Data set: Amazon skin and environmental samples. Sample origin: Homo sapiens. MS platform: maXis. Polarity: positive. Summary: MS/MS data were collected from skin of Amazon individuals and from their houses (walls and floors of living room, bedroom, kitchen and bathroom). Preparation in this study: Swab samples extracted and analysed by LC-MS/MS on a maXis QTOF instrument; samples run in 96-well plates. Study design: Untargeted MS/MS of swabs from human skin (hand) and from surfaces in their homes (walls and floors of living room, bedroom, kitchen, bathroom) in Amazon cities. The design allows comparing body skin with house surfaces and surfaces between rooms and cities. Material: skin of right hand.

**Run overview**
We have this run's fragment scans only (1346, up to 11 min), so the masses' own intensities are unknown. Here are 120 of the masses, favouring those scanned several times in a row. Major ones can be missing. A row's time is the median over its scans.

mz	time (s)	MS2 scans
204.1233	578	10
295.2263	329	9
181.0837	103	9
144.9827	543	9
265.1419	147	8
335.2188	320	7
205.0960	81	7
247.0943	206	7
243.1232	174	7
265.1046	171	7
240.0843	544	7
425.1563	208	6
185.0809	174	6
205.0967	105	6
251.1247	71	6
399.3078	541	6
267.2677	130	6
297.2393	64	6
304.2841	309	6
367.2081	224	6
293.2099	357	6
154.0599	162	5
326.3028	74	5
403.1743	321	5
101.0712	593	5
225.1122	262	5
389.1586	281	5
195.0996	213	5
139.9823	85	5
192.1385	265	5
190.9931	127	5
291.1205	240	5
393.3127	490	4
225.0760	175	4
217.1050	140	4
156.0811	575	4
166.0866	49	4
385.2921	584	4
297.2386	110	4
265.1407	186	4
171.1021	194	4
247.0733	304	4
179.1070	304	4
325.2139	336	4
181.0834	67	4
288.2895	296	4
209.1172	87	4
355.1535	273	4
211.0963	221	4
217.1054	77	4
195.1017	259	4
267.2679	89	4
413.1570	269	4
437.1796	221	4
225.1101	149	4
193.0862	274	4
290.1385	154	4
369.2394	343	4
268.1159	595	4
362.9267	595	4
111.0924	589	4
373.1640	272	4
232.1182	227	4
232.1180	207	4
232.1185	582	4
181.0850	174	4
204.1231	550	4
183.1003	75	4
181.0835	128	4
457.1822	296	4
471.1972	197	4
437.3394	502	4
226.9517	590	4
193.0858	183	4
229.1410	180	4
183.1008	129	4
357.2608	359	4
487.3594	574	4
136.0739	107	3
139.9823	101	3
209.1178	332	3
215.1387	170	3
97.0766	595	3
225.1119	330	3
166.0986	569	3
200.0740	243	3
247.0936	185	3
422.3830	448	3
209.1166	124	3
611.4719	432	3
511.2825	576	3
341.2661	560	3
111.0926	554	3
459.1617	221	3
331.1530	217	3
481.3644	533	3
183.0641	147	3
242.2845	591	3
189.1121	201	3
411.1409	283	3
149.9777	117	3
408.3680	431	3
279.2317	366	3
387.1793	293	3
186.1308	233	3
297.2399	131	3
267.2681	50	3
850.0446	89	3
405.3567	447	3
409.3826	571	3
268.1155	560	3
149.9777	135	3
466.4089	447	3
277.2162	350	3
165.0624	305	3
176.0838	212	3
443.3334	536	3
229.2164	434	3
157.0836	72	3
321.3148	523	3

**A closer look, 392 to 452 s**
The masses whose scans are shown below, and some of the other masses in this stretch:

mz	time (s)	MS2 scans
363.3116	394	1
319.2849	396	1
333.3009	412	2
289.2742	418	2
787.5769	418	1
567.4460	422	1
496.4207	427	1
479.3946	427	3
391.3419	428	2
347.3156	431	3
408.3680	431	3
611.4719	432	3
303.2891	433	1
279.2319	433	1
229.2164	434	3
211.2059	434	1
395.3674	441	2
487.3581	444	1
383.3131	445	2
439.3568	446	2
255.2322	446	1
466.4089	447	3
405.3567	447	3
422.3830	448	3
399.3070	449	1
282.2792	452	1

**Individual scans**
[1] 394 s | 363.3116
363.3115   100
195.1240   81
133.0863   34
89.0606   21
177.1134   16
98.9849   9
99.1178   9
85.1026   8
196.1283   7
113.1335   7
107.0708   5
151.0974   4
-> [M+H]+ of C20H42O5. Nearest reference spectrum 3,6,9,12-Tetraoxatetracosan-1-ol, C(CCCC)CCCCCCCOCCOCCOCCOCCO; the fit is partial, so an isomer is as likely. Chain isomers are possible.
Peak formulas, by exact mass: 363.3115 precursor; 195.1240 C8H19O5+; 151.0974 C6H15O4+

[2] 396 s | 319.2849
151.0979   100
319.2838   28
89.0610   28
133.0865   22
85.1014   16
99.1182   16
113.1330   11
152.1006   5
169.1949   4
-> Low-mass fragments fit 133.0865 C6H13O3+, 113.1330 C8H17+, 85.1014 C6H13+.

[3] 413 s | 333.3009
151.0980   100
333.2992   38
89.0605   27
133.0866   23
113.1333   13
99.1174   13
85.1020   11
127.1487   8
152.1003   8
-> The ion is C19H41O4+.

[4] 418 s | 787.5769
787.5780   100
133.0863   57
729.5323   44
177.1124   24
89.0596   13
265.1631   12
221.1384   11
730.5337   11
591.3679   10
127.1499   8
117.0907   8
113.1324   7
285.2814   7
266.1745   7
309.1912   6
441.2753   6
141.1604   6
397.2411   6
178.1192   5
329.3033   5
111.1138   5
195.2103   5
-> Low-mass fragments fit 133.0863 C6H13O3+, 113.1324 C8H17+, 89.0596 C4H9O2+.

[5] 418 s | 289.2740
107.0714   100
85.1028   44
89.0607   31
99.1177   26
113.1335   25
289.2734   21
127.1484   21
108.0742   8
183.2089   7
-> Ion formula probably C17H37O3+. This scan alone may not settle the call.

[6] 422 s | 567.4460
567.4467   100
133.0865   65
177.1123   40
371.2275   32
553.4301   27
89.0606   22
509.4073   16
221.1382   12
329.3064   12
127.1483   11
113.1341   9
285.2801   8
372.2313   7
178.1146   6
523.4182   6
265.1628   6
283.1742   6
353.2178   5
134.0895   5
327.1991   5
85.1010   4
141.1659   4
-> Tentatively CCCCCCCCCCCCCCOCCOCCOCCOCCOCCOCCOCCOCCO or a related isomer (C30H62O9, [M+H]+).
Ranked candidates for C30H62O9 [M+H]+: CCCCCCCCCCCCCCOCCOCCOCCOCCOCCOCCOCCOCCO: 0.35; other: 0.65
Peak formulas, by exact mass: 567.4467 precursor; 553.4301 C29H61O9+ (loss of CH2); 523.4182 C28H59O8+ (loss of C2H4O); 509.4073 C27H57O8+ (loss of C3H6O); 371.2275 C16H35O9+; 353.2178 C16H33O8+; 329.3064 C20H41O3+; 285.2801 C18H37O2+; 283.1742 C12H27O7+; 221.1382 C10H21O5+; 177.1123 C8H17O4+; 133.0865 C6H13O3+; 127.1483 C9H19+; 89.0606 C4H9O2+; 85.1010 C6H13+

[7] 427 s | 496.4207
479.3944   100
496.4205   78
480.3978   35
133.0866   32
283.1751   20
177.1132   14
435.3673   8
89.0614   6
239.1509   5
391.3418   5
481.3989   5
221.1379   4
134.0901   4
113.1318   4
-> Tentatively 3,6,9,12,15,18-Hexaoxadotriacontan-1-ol, CCCCCCCCCCCCCCOCCOCCOCCOCCOCCOCCO or a related isomer (C26H54O7, [M+NH4]+).
Ranked candidates for C26H54O7 [M+NH4]+: 3,6,9,12,15,18-Hexaoxadotriacontan-1-ol, CCCCCCCCCCCCCCOCCOCCOCCOCCOCCOCCO: 0.38; other: 0.62
Peak formulas, by exact mass: 496.4205 precursor; 479.3944 C26H55O7+ (loss of NH3); 435.3673 C24H51O6+ (loss of C2H7NO); 391.3418 C22H47O5+; 283.1751 C12H27O7+; 113.1318 C8H17+

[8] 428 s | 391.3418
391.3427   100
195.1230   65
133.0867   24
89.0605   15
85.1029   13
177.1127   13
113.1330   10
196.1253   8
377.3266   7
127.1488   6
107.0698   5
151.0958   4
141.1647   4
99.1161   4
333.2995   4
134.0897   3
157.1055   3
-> The ion is C22H47O5+.
Peak formulas, by exact mass: 391.3427 precursor; 377.3266 C21H45O5+ (loss of CH2); 333.2995 C19H41O4+ (loss of C3H6O); 195.1230 C8H19O5+; 151.0958 C6H15O4+; 141.1647 C10H21+; 127.1488 C9H19+; 113.1330 C8H17+; 107.0698 C4H11O3+; 99.1161 C7H15+

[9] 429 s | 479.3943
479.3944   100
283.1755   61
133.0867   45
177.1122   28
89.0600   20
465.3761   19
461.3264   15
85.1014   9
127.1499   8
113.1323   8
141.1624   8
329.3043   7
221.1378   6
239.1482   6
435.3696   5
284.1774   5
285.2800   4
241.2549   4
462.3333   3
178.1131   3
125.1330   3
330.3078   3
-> Appears at about the same time as scan 7, and the two masses fit one molecule, C26H54O7, as [M+NH4]+ there and [M+H]+ here. Tentatively 3,6,9,12,15,18-Hexaoxadotriacontan-1-ol, CCCCCCCCCCCCCCOCCOCCOCCOCCOCCOCCO or a related isomer (C26H54O7, [M+H]+).
Ranked candidates for C26H54O7 [M+H]+: 3,6,9,12,15,18-Hexaoxadotriacontan-1-ol, CCCCCCCCCCCCCCOCCOCCOCCOCCOCCOCCO: 0.28; other: 0.72
Peak formulas, by exact mass: 479.3944 precursor; 465.3761 C25H53O7+ (loss of CH2); 435.3696 C24H51O6+ (loss of C2H4O); 329.3043 C20H41O3+; 285.2800 C18H37O2+; 283.1755 C12H27O7+; 239.1482 C10H23O6+; 125.1330 C9H17+; 113.1323 C8H17+; 85.1014 C6H13+

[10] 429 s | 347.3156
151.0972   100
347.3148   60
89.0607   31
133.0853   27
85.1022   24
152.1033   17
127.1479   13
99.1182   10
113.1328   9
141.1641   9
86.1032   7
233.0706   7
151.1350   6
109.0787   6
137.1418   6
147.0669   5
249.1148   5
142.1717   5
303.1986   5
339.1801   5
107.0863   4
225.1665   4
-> Likely formula C20H42O4 ([M+H]+, ion C20H43O4+).
Ranked candidates for C20H42O4 [M+H]+: 2-[2-(2-tetradecoxyethoxy)ethoxy]ethanol, CCCCCCCCCCCCCCOCCOCCOCCO: 0.43; 1-[2-[2-(2-hexoxyethoxy)ethoxy]ethoxy]octane, CCCCCCCCOCCOCCOCCOCCCCCC: 0.04; other: 0.53
Peak formulas, by exact mass: 347.3148 precursor; 151.0972 C6H15O4+; 141.1641 C10H21+; 127.1479 C9H19+; 113.1328 C8H17+; 107.0863 C8H11+; 85.1022 C6H13+

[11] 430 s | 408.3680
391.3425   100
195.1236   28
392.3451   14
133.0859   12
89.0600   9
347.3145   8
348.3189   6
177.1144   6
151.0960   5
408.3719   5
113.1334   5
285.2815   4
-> Tentatively 2-[2-[2-(2-tetradecoxyethoxy)ethoxy]ethoxy]ethanol, CCCCCCCCCCCCCCOCCOCCOCCOCCO or a related isomer (C22H46O5, [M+NH4]+).
Peak formulas, by exact mass: 408.3719 precursor; 391.3425 C22H47O5+ (loss of NH3); 347.3145 C20H43O4+ (loss of C2H7NO); 195.1236 C8H19O5+; 151.0960 C6H15O4+; 113.1334 C8H17+

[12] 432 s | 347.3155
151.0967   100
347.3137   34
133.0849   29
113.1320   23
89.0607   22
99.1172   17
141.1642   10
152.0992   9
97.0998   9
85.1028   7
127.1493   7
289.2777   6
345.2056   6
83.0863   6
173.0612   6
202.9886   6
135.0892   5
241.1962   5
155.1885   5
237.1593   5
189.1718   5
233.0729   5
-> Likely formula C20H42O4 ([M+H]+, ion C20H43O4+).
Ranked candidates for C20H42O4 [M+H]+: 2-[2-(2-tetradecoxyethoxy)ethoxy]ethanol, CCCCCCCCCCCCCCOCCOCCOCCO: 0.45; 1-[2-[2-(2-hexoxyethoxy)ethoxy]ethoxy]octane, CCCCCCCCOCCOCCOCCOCCCCCC: 0.04; 2-[2-(2-tetradecan-5-yloxyethoxy)ethoxy]ethanol, CCCCCCCCCC(CCCC)OCCOCCOCCO: 0.03; other: 0.48
Peak formulas, by exact mass: 347.3137 precursor; 151.0967 C6H15O4+; 141.1642 C10H21+; 113.1320 C8H17+; 99.1172 C7H15+; 83.0863 C6H11+

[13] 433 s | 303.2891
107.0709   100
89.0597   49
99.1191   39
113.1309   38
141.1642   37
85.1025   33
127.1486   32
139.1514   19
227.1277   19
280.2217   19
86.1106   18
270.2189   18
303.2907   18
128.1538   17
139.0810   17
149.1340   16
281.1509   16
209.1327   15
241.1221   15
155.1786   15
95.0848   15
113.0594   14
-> Ion formula probably C18H39O3+. This scan alone may not settle the call.

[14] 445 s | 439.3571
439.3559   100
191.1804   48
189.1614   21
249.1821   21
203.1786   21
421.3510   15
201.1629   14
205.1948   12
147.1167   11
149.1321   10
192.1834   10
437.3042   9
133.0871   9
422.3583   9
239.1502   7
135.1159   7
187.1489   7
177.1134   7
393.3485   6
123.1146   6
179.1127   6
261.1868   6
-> The ion is C30H47O2+. This scan alone may not settle the call.

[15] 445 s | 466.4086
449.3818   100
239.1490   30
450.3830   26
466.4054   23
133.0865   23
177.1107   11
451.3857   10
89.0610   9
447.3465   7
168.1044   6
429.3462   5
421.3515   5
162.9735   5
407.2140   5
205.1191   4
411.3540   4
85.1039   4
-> Neutral losses: NH3 to 449.3818. Low-mass fragments fit 133.0865 C6H13O3+.

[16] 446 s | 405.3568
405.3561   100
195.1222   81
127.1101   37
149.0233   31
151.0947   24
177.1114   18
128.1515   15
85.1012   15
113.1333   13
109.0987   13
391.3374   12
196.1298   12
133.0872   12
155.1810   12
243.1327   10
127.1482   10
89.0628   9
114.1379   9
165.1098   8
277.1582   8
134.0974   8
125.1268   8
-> Low-mass fragments fit 134.0974 C9H12N+, 127.1482 C9H19+, 113.1333 C8H17+, 85.1012 C6H13+.

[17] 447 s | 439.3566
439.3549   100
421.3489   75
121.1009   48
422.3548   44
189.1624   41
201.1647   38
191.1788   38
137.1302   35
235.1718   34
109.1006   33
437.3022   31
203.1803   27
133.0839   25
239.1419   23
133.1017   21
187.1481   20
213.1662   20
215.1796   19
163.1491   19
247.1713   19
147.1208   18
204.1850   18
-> The ion is C30H47O2+.
Ranked candidates: Oleanolic acid, CC1(C)CCC2(C(=O)O)CCC3(C)C(=CCC4C5(C)CCC(O)C(C)(C)C5CCC43C)C2C1 as [M+H-H2O]+: 0.13; CC1(C)CCC2(C(=O)O)CCC3(C)C(=CCC4C5(C)CC=CC(C)(C)C5CCC43C)C2C1 as [M+H]+: 0.04; other: 0.83
Peak formulas, by exact mass: 439.3549 precursor; 422.3548 C30H46O+•; 421.3489 C30H45O+ (loss of H2O); 239.1419 C17H19O+; 215.1796 C16H23+; 203.1803 C15H23+; 201.1647 C15H21+; 191.1788 C14H23+; 187.1481 C14H19+; 163.1491 C12H19+; 133.1017 C10H13+; 121.1009 C9H13+; 109.1006 C8H13+

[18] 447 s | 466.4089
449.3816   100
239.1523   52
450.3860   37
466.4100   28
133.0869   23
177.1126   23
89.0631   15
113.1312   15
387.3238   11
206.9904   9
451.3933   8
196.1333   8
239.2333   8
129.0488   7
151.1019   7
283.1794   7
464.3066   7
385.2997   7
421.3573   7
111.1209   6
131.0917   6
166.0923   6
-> Neutral losses: NH3 to 449.3816. Low-mass fragments fit 133.0869 C6H13O3+.

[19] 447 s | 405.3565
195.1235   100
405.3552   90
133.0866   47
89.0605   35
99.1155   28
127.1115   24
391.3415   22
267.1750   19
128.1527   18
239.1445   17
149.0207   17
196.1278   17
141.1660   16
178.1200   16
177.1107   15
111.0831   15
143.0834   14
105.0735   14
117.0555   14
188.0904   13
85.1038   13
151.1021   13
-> Ion formula probably C23H49O5+.

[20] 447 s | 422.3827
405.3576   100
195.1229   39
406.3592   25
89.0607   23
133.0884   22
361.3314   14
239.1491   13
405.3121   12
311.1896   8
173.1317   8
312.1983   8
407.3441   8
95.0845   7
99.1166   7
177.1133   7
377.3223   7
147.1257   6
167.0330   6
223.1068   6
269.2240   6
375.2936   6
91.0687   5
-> Neutral losses: NH3 to 405.3576. Low-mass fragments fit 99.1166 C7H15+, 89.0607 C4H9O2+.

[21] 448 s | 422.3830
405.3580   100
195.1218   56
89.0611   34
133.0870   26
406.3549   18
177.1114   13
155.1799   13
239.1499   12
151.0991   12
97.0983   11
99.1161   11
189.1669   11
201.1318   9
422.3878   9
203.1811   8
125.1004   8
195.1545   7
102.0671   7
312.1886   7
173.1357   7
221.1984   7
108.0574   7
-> Low-mass fragments fit 155.1799 C11H23+, 133.0870 C6H13O3+, 99.1161 C7H15+.

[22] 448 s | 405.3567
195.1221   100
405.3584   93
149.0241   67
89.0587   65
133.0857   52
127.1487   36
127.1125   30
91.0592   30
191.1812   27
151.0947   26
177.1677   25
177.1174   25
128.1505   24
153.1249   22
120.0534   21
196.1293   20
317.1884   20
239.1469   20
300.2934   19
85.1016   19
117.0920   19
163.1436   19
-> Low-mass fragments fit 163.1436 C7H19N2O2+, 127.1487 C9H19+, 127.1125 C8H15O+, 117.0920 C6H13O2+, 89.0587 C4H9O2+, 85.1016 C6H13+.

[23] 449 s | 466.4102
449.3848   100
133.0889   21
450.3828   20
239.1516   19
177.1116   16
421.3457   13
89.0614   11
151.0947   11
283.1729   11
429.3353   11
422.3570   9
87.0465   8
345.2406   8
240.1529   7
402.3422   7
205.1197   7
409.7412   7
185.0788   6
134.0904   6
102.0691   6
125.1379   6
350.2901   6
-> Neutral losses: NH3 to 449.3848.

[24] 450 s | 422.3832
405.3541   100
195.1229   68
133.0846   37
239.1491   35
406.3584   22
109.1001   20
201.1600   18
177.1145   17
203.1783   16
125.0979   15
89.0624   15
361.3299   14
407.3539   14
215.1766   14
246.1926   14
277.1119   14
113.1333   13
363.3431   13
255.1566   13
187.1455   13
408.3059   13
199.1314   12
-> Neutral losses: NH3 to 405.3541. Low-mass fragments fit 113.1333 C8H17+.

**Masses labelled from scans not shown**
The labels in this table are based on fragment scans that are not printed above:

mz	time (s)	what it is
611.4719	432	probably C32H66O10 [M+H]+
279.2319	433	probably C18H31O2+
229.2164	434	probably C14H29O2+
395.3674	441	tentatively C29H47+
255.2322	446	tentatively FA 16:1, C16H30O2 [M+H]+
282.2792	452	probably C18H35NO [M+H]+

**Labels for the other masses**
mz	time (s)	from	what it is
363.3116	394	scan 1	tentatively 3,6,9,12-Tetraoxatetracosan-1-ol or an isomer, C20H42O5 [M+H]+, usually a lab contaminant
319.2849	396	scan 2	no label
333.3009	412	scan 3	probably C19H41O4+
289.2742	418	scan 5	tentatively C17H37O3+
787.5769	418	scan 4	no label
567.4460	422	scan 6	tentatively CCCCCCCCCCCCCCOCCOCCOCCOCCOCCOCCOCCOCCO or an isomer, C30H62O9 [M+H]+, usually a lab contaminant
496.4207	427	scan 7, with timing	probably [M+NH4]+ of the molecule that gives 479.3946 (tentatively 3,6,9,12,15,18-Hexaoxadotriacontan-1-ol or an isomer), usually a lab contaminant
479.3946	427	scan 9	tentatively 3,6,9,12,15,18-Hexaoxadotriacontan-1-ol or an isomer, C26H54O7 [M+H]+, usually a lab contaminant
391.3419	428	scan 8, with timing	probably [M+H]+ of the molecule that gives 408.3680 (C22H46O5), usually a lab contaminant
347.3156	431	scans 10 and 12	probably C20H42O4 [M+H]+
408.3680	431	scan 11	tentatively 2-[2-[2-(2-tetradecoxyethoxy)ethoxy]ethoxy]ethanol or an isomer, C22H46O5 [M+NH4]+, usually a lab contaminant
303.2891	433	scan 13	tentatively C18H39O3+
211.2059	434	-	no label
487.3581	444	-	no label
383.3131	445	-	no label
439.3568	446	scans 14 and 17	probably C30H47O2+
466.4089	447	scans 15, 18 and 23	no label
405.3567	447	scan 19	tentatively C23H49O5+
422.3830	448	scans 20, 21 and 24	no label
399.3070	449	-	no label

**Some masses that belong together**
- At 427 s, 2 masses probably come from one molecule, tentatively 3,6,9,12,15,18-Hexaoxadotriacontan-1-ol or an isomer (C26H54O7), usually a lab contaminant: 479.3946 [M+H]+ and 496.4207 [M+NH4]+.
- At 431 s, 2 masses probably come from one molecule, tentatively 2-[2-[2-(2-tetradecoxyethoxy)ethoxy]ethoxy]ethanol or an isomer (C22H46O5), usually a lab contaminant: 408.3680 [M+NH4]+ and 391.3419 [M+H]+.